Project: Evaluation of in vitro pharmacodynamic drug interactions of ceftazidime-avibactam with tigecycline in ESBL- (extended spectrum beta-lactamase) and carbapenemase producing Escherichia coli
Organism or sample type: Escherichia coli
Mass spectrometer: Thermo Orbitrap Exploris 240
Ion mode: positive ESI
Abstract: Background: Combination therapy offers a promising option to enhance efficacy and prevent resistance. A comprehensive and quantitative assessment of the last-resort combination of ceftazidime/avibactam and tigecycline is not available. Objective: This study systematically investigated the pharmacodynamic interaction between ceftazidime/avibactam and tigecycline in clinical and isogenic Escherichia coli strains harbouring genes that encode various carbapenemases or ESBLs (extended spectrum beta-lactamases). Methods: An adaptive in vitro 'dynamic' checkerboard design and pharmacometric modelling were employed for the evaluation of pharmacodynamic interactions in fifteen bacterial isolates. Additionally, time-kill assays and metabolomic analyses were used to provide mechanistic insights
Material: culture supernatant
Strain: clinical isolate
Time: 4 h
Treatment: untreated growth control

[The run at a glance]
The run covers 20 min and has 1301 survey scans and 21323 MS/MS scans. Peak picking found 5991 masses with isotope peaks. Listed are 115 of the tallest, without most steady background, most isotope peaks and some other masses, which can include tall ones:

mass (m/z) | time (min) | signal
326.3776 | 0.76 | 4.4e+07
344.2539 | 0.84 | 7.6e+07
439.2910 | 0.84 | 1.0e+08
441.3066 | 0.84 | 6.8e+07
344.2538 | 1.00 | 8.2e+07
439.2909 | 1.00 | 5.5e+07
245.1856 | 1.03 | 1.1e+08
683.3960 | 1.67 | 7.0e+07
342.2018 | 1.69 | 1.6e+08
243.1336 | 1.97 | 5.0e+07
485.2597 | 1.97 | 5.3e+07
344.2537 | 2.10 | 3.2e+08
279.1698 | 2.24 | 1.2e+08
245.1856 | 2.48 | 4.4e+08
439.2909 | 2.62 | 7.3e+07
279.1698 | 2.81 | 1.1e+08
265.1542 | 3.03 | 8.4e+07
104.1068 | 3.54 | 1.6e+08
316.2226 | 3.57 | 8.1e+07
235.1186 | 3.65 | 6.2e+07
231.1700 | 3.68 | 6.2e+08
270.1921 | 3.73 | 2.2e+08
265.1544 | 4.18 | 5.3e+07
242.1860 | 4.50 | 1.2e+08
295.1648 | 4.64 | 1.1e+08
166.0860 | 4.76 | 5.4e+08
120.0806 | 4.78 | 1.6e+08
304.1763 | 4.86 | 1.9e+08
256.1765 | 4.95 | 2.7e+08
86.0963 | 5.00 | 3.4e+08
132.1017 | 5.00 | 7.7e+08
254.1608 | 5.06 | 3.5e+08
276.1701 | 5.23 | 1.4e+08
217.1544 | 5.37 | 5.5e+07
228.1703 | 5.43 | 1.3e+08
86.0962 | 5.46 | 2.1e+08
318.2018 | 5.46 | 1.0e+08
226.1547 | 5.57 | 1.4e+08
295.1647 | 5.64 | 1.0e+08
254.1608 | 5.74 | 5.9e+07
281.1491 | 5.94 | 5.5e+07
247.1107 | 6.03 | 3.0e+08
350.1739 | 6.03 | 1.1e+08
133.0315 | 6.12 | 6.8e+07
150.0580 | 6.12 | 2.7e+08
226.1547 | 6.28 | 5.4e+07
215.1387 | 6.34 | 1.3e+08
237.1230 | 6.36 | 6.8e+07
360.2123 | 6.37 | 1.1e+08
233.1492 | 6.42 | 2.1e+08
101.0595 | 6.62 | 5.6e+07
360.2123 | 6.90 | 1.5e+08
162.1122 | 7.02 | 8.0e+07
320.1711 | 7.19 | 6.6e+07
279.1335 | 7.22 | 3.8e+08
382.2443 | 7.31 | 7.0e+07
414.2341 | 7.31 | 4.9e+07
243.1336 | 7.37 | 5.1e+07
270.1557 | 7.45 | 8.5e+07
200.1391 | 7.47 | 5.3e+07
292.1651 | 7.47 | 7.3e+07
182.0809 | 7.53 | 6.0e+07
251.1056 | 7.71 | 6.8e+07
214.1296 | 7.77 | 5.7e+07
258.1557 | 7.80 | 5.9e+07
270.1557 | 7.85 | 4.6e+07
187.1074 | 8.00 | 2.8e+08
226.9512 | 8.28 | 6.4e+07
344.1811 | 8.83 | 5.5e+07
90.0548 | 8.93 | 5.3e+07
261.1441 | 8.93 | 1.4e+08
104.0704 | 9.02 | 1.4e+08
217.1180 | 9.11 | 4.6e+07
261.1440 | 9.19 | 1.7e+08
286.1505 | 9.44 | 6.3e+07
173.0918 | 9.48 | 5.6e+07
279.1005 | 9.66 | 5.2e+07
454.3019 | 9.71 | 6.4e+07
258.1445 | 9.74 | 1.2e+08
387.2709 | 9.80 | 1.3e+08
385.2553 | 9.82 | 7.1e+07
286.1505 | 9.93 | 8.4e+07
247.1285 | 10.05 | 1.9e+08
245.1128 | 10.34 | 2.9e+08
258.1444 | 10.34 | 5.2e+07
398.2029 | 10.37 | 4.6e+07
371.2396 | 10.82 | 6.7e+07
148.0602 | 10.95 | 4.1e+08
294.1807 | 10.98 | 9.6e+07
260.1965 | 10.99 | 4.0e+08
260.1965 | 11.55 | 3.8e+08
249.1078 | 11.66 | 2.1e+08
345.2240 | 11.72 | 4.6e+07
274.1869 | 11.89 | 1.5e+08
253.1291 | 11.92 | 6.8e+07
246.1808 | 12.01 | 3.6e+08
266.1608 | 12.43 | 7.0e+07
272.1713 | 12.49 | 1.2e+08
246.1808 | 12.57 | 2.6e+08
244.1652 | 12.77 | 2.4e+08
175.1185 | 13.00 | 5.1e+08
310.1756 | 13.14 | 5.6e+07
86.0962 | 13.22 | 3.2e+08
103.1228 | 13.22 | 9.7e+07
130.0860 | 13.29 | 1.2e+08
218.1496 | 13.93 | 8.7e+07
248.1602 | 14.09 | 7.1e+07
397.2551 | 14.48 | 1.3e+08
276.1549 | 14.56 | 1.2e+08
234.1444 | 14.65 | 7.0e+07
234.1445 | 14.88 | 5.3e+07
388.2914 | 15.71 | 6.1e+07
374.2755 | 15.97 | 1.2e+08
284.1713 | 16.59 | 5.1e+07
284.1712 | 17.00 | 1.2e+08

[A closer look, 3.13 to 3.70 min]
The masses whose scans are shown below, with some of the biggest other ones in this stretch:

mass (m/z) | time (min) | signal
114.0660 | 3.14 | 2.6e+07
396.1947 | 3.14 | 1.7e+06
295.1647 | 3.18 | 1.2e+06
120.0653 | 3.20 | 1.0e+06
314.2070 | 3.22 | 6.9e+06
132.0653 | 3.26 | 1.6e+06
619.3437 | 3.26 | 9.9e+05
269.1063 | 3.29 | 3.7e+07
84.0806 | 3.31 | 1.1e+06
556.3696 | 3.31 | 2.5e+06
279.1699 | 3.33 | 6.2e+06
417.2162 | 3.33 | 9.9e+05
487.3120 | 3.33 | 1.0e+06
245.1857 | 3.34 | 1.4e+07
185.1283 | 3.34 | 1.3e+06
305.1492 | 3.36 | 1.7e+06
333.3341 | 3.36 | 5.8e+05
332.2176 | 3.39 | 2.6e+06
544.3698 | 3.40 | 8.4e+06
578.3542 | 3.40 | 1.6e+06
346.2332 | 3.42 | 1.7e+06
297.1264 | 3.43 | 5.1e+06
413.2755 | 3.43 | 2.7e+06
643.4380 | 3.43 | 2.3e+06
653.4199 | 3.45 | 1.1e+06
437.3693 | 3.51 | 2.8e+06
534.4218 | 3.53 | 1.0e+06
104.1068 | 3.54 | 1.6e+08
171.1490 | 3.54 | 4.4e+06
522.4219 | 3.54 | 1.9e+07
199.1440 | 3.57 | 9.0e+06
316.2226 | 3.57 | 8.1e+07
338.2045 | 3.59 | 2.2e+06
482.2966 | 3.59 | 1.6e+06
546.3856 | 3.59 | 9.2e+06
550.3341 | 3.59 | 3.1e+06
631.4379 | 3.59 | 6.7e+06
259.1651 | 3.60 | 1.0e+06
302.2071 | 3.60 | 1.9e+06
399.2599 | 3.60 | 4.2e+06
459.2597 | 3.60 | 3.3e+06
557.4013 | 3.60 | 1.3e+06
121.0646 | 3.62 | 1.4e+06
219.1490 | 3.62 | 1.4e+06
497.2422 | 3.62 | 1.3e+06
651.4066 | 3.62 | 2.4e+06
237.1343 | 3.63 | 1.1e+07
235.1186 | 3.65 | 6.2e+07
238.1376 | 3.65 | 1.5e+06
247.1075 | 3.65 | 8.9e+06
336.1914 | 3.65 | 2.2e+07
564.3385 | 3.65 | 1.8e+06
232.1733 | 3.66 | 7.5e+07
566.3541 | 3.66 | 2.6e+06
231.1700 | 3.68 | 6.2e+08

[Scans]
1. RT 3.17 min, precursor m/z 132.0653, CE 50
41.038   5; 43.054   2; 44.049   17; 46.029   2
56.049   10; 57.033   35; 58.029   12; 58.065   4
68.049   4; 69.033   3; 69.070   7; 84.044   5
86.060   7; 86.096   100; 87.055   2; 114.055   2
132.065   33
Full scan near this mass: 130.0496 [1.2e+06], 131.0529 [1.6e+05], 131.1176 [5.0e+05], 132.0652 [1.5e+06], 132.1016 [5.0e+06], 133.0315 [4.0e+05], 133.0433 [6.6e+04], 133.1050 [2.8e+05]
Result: Ion formula C5H10NO3+; adduct and structure open. Some main peaks are unassigned, so the spectrum may be mixed. The spectrum may be mixed.

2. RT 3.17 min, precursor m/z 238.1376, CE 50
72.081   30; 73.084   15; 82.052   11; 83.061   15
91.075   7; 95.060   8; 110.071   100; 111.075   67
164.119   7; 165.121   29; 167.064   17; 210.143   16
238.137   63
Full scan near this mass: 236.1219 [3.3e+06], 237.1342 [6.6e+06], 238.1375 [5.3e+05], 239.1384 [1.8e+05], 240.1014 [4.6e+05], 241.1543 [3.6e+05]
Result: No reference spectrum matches. No confident formula. Losses from the precursor: CO to 210.143. By mass alone: 110.071 C5H8N3+, 95.060 C5H7N2+, 91.075 C4H11O2+, 72.081 C4H10N+.

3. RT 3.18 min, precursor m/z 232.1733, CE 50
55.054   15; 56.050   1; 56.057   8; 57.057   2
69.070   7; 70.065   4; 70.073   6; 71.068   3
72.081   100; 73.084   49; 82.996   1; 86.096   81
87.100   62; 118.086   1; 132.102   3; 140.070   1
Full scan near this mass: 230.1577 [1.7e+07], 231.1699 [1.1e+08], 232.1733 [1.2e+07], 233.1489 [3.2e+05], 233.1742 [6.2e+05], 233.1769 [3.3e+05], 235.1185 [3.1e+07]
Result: Tentatively ValylIsoleucine, CCC(C)C(NC(=O)C(N)C(C)C)C(=O)O or a related isomer (C11H22N2O3, [M+H]+). Class: Carboxylic acids and derivatives. What was isolated is the M+1 isotope of that ion.

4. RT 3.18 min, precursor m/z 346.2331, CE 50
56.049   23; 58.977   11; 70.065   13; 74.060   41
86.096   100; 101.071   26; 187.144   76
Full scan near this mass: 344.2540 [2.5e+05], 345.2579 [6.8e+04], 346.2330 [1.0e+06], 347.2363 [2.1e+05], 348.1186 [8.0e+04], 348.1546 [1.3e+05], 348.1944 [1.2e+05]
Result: C16H32N3O5+; most likely C16H31N3O5 as [M+H]+. No structure assigned.
Peak assignments: 187.144 C9H19N2O2+; 101.071 C4H9N2O+; 86.096 C5H12N+; 74.060 C3H8NO+; 70.065 C4H8N+; 56.049 C3H6N+
Possible structures for C16H31N3O5 [M+H]+ (probability): 0.13 Thr-Ile-Ile, CCC(C)C(NC(=O)C(NC(=O)C(N)C(C)O)C(C)CC)C(=O)O; 0.07 Thr-Ile-Leu, CCC(C)C(NC(=O)C(N)C(C)O)C(=O)NC(CC(C)C)C(=O)O; 0.05 Thr-Leu-Ile, CCC(C)C(NC(=O)C(CC(C)C)NC(=O)C(N)C(C)O)C(=O)O; 0.75 not listed

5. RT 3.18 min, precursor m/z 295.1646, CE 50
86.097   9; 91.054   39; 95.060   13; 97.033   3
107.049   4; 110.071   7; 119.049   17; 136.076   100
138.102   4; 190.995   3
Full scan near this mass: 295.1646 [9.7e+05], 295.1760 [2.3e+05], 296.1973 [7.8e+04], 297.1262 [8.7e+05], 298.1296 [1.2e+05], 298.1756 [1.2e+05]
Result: Tentatively H-Tyr-Ile-OH, CCC(C)C(NC(=O)C(N)Cc1ccc(O)cc1)C(=O)O or a related isomer (C15H22N2O4, [M+H]+). Class: Carboxylic acids and derivatives.
Peak assignments: 136.076 C8H10NO+; 119.049 C8H7O+; 95.060 C5H7N2+; 91.054 C7H7+; 86.097 C5H12N+
Possible structures for C15H22N2O4 [M+H]+ (probability): 0.26 H-Tyr-Ile-OH, CCC(C)C(NC(=O)C(N)Cc1ccc(O)cc1)C(=O)O; 0.07 H-Tyr-Leu-OH, CC(C)CC(NC(=O)C(N)Cc1ccc(O)cc1)C(=O)O; 0.67 not listed

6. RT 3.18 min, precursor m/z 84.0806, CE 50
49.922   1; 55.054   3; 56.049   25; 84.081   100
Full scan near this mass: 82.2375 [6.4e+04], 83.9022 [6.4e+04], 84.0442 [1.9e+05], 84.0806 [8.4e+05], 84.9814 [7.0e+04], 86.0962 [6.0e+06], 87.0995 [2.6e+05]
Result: C5H10N+; most likely C5H9N as [M+H]+. No structure assigned.
Peak assignments: 84.081 C5H10N+ precursor; 56.049 C3H6N+; 55.054 C4H7+
Possible structures for C5H9N [M+H]+ (probability): 0.38 Pentanenitrile, CCCCC#N; 0.07 2-Methylbutyronitrile, CCC(C)C#N; 0.03 2-ethyl-3-methyl-2H-azirine, CCC1N=C1C; 0.52 not listed

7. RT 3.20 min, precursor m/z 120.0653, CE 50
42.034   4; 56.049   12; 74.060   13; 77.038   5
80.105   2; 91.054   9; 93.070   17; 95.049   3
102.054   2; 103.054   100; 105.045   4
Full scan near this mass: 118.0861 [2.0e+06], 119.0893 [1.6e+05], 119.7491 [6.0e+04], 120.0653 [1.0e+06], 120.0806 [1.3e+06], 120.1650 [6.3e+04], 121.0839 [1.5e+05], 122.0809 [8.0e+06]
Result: Ion formula C4H10NO3+; adduct and structure open. The spectrum may be mixed.

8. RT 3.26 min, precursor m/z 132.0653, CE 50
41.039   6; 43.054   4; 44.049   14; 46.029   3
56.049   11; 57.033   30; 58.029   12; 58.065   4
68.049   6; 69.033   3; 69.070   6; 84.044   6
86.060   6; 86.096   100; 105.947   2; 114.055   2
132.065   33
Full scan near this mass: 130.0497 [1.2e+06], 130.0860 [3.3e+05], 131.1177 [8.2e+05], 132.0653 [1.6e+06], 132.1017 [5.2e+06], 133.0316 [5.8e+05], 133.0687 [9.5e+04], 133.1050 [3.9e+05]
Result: Ion formula C5H10NO3+; adduct and structure open. The spectrum may be mixed.

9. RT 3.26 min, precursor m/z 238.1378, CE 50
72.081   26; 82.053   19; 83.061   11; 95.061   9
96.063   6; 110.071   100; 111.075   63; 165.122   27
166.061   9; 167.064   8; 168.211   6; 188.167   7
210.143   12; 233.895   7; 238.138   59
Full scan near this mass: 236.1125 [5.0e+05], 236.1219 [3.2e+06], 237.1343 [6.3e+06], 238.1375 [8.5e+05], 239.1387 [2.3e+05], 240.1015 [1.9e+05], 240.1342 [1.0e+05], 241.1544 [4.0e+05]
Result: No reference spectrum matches. No confident formula. Losses from the precursor: CO to 210.143. By mass alone: 110.071 C5H8N3+, 95.061 C5H7N2+, 83.061 C4H7N2+, 72.081 C4H10N+.

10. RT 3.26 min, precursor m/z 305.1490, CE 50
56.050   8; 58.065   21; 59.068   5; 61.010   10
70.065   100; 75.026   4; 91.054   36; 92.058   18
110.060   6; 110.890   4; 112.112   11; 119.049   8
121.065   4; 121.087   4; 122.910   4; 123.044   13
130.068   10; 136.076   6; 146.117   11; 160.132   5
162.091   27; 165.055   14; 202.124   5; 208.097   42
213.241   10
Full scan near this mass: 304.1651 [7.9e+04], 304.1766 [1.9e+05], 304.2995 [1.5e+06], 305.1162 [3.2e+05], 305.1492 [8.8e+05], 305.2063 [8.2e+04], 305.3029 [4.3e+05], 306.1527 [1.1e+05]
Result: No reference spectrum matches. Tentative formulas, best first: C16H21N2O4+, score 0.75. Top candidate: [M+H]+ of C16H20N2O4. Under C16H21N2O4+: fragments: 208.097 C11H14NO3+, 165.055 C9H9O3+, 162.091 C10H12NO+, 146.117 C7H16NO2+, 136.076 C8H10NO+, 123.044 C7H7O2+, 121.065 C8H9O+, 119.049 C8H7O+, 112.112 C7H14N+, 110.060 C6H8NO+, 91.054 C7H7+, 70.065 C4H8N+, 58.065 C3H8N+, 56.050 C3H6N+.

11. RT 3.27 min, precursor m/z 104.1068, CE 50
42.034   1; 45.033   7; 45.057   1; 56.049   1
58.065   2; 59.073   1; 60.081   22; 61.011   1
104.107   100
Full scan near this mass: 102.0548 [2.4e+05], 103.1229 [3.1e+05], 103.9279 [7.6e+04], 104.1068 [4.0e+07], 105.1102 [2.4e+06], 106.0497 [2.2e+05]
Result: Likely Choline, C[N+](C)(C)CCO (C5H14NO, [M]+). Class: Organonitrogen compounds.
Peak assignments: 104.107 C5H14NO+ precursor; 60.081 C3H10N+ protonated trimethylamine; 58.065 C3H8N+ dimethyliminium; 45.033 C2H5O+
Possible structures for C5H14NO [M]+ (probability): 0.89 Choline, C[N+](C)(C)CCO; 0.11 not listed

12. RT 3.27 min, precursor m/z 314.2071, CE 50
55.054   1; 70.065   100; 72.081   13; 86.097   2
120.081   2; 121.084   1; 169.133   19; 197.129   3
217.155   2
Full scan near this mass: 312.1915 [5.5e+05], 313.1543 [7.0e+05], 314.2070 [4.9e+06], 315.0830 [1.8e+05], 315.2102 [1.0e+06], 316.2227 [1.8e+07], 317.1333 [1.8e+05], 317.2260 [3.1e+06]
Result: Tentatively Pro-Val-Val, CC(C)C(NC(=O)C(NC(=O)C1CCCN1)C(C)C)C(=O)O or a related isomer (C15H27N3O4, [M+H]+).
Peak assignments: 169.133 C9H17N2O+; 72.081 C4H10N+; 70.065 C4H8N+

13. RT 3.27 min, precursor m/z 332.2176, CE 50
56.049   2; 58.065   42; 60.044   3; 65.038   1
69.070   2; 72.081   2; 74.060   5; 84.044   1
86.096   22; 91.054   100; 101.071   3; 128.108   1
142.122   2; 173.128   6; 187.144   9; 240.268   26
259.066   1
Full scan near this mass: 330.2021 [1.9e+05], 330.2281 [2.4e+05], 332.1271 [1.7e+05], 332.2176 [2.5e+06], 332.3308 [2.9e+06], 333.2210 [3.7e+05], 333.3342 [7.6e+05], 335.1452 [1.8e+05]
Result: C15H30N3O5+; most likely C15H29N3O5 as [M+H]+. No structure assigned. This scan alone may not settle the call. The spectrum may be mixed.
Peak assignments: 187.144 C9H19N2O2+; 173.128 C8H17N2O2+; 91.054 C7H7+; 86.096 C5H12N+; 74.060 C3H8NO+; 58.065 C3H8N+
Possible structures for C15H29N3O5 [M+H]+ (probability): 0.45 Ile-Thr-Val, CCC(C)C(N)C(=O)NC(C(=O)NC(C(=O)O)C(C)C)C(C)O; 0.07 Leu-Thr-Val, CC(C)CC(N)C(=O)NC(C(=O)NC(C(=O)O)C(C)C)C(C)O; 0.48 not listed

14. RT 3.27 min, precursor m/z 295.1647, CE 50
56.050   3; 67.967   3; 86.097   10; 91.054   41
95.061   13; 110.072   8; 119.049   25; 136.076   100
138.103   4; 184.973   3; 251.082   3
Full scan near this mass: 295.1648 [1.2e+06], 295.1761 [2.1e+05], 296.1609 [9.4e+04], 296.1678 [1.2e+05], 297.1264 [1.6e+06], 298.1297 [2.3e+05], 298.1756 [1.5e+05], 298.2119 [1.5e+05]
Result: Tentatively H-Tyr-Ile-OH, CCC(C)C(NC(=O)C(N)Cc1ccc(O)cc1)C(=O)O or a related isomer (C15H22N2O4, [M+H]+). Class: Carboxylic acids and derivatives.
Peak assignments: 136.076 C8H10NO+; 119.049 C8H7O+; 95.061 C5H7N2+; 91.054 C7H7+; 86.097 C5H12N+
Possible structures for C15H22N2O4 [M+H]+ (probability): 0.26 H-Tyr-Ile-OH, CCC(C)C(NC(=O)C(N)Cc1ccc(O)cc1)C(=O)O; 0.07 H-Tyr-Leu-OH, CC(C)CC(NC(=O)C(N)Cc1ccc(O)cc1)C(=O)O; 0.67 not listed

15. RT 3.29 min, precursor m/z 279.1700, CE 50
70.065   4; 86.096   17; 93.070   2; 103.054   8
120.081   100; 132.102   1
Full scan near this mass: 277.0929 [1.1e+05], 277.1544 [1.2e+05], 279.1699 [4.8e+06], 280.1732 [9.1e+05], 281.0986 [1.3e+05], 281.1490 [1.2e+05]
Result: Tentatively H-Phe-Leu-OH, CC(C)CC(NC(=O)C(N)Cc1ccccc1)C(=O)O or a related isomer (C15H22N2O3, [M+H]+). Class: Carboxylic acids and derivatives.
Peak assignments: 120.081 C8H10N+; 103.054 C8H7+; 86.096 C5H12N+; 70.065 C4H8N+

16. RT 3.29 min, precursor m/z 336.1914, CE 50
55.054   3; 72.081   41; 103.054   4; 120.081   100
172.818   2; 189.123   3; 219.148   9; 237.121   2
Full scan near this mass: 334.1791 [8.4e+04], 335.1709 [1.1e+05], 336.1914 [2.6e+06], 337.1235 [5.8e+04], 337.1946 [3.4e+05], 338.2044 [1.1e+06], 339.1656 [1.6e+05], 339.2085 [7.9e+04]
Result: C17H26N3O4+; most likely C17H25N3O4 as [M+H]+. No structure assigned.
Peak assignments: 219.148 C13H19N2O+; 120.081 C8H10N+; 103.054 C8H7+; 72.081 C4H10N+

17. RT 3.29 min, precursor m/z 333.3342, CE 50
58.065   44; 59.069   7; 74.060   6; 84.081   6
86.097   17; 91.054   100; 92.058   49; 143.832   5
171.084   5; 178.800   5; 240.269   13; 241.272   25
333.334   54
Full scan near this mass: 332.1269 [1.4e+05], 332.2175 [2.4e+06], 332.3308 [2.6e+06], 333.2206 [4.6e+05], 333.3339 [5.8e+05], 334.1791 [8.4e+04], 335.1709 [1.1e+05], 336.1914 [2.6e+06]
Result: [M]+ of C23H42N; probably Benzyl-dimethyl-tetradecylammonium, CCCCCCCCCCCCCC[N+](C)(C)Cc1ccccc1 or a near isomer. Class: Benzene and substituted derivatives. What was isolated is the M+1 isotope of that ion.

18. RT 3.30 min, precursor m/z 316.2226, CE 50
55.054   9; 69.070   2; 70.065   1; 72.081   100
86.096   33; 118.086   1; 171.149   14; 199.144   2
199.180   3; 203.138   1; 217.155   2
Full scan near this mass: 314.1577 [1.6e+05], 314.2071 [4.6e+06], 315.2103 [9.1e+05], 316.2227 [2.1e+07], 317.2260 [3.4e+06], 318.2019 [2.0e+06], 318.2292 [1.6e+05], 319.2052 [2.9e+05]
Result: [M+H]+ of C15H29N3O4; probably CC(C)C(N)C(=O)NC(C(=O)NC(C(=O)O)C(C)C)C(C)C or a near isomer. Class: Polypeptides.
Peak assignments: 171.149 C9H19N2O+; 86.096 C5H12N+; 72.081 C4H10N+; 55.054 C4H7+

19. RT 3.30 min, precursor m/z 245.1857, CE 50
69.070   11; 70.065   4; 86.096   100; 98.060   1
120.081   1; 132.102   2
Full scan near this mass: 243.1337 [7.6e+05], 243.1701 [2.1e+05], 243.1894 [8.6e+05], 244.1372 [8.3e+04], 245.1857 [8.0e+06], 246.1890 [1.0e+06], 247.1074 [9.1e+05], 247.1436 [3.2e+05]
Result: Tentatively H-Leu-Ile-OH, CCC(C)C(NC(=O)C(N)CC(C)C)C(=O)O or a related isomer (C12H24N2O3, [M+H]+). Class: Carboxylic acids and derivatives.
Peak assignments: 86.096 C5H12N+; 69.070 C5H9+

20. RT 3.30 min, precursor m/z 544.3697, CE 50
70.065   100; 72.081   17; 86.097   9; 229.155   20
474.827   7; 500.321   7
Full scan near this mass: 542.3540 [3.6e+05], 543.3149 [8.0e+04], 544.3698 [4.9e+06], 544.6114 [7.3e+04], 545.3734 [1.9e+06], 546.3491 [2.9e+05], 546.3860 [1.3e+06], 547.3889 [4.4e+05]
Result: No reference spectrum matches. No confident formula. By mass alone: 86.097 C5H12N+, 72.081 C4H10N+, 70.065 C4H8N+.

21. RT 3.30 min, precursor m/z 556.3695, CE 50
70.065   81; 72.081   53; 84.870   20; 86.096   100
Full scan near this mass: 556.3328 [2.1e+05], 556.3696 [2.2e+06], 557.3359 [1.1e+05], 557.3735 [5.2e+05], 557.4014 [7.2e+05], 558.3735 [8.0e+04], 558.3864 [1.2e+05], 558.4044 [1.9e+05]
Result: Ion formula probably C27H50N5O7+. This scan alone may not settle the call.
Peak assignments: 86.096 C5H12N+; 72.081 C4H10N+; 70.065 C4H8N+

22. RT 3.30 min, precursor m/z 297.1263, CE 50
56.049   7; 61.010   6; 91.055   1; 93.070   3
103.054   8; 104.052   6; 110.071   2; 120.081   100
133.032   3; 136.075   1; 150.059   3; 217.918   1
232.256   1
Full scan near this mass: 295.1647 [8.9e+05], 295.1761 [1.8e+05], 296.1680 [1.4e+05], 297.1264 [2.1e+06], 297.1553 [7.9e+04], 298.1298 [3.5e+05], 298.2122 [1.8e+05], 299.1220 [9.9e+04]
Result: [M+H]+ of C14H20N2O3S; probably H-Phe-Met-OH, CSCCC(NC(=O)C(N)Cc1ccccc1)C(=O)O or a near isomer.
Peak assignments: 120.081 C8H10N+; 104.052 C4H10NS+; 103.054 C8H7+; 61.010 C2H5S+; 56.049 C3H6N+

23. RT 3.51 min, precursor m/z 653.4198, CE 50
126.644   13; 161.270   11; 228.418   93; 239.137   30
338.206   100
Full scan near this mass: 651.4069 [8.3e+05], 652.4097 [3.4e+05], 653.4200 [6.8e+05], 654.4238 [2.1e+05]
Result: Ion formula C30H58N6NaO8+; adduct and structure open.

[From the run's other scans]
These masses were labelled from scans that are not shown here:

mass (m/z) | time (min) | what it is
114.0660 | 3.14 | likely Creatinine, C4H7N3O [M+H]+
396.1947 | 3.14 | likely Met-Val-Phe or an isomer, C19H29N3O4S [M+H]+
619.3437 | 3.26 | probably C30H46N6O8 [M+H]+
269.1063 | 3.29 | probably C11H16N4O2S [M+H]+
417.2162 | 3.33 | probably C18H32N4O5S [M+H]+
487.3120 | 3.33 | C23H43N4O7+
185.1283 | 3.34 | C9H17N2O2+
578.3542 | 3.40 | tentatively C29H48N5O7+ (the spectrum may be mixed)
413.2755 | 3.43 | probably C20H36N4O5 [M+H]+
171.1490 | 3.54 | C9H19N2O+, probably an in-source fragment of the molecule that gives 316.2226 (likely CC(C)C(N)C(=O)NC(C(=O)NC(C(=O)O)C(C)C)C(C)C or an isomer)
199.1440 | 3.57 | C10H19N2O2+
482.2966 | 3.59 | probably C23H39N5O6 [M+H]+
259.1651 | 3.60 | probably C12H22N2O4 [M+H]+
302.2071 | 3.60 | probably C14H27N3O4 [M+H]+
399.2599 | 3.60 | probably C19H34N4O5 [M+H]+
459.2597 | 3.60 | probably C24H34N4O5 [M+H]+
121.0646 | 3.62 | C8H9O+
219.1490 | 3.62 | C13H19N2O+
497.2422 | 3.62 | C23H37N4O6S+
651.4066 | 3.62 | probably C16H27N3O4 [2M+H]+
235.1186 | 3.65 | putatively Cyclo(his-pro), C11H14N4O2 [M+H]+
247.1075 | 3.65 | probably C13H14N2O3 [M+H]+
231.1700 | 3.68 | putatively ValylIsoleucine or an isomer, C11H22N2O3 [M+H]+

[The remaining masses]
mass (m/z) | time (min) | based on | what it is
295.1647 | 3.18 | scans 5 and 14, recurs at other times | tentatively H-Tyr-Ile-OH or an isomer, C15H22N2O4 [M+H]+ (perhaps background, or a peak's tail)
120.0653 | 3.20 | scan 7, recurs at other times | probably C4H10NO3+ (the spectrum may be mixed) (perhaps background, or a peak's tail)
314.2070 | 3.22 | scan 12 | tentatively Pro-Val-Val or an isomer, C15H27N3O4 [M+H]+
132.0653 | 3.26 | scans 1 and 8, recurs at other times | probably C5H10NO3+ (the spectrum may be mixed) (perhaps background, or a peak's tail)
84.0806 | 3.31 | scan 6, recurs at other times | probably C5H9N [M+H]+ (perhaps background, or a peak's tail)
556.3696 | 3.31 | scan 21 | tentatively C27H50N5O7+
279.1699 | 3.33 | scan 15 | tentatively H-Phe-Leu-OH or an isomer, C15H22N2O3 [M+H]+
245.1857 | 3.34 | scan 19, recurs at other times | tentatively H-Leu-Ile-OH or an isomer, C12H24N2O3 [M+H]+ (perhaps background, or a peak's tail)
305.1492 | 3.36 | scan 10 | unassigned
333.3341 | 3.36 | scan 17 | perhaps an isotope peak of C23H42N+
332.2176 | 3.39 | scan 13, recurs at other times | probably C15H29N3O5 [M+H]+ (the spectrum may be mixed) (perhaps background, or a peak's tail)
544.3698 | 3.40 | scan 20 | unassigned
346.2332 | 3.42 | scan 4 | probably C16H31N3O5 [M+H]+
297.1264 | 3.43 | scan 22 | likely H-Phe-Met-OH or an isomer, C14H20N2O3S [M+H]+
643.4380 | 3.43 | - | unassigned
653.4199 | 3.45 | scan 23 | C30H58N6NaO8+
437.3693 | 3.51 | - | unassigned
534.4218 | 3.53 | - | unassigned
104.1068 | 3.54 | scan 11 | likely Choline, C5H14NO [M]+
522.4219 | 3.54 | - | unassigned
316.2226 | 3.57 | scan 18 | likely CC(C)C(N)C(=O)NC(C(=O)NC(C(=O)O)C(C)C)C(C)C or an isomer, C15H29N3O4 [M+H]+
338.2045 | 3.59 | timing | probably [M+Na]+ of the molecule that gives 316.2226 (likely CC(C)C(N)C(=O)NC(C(=O)NC(C(=O)O)C(C)C)C(C)C or an isomer)
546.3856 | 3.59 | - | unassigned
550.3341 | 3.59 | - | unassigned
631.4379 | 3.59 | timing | probably [2M+H]+ of the molecule that gives 316.2226 (likely CC(C)C(N)C(=O)NC(C(=O)NC(C(=O)O)C(C)C)C(C)C or an isomer)
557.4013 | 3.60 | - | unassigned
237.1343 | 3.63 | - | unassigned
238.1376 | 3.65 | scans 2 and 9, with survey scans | probably an isotope peak of 237.1343
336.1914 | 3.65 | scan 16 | probably C17H25N3O4 [M+H]+
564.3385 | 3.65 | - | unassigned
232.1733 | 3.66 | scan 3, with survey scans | probably an isotope peak of 231.1700
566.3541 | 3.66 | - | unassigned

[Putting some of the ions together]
- At 3.57 min, 4 masses probably come from one molecule, likely CC(C)C(N)C(=O)NC(C(=O)NC(C(=O)O)C(C)C)C(C)C or an isomer (C15H29N3O4): 316.2226 [M+H]+, 338.2045 [M+Na]+, 631.4379 [2M+H]+ and 171.1490 fragment.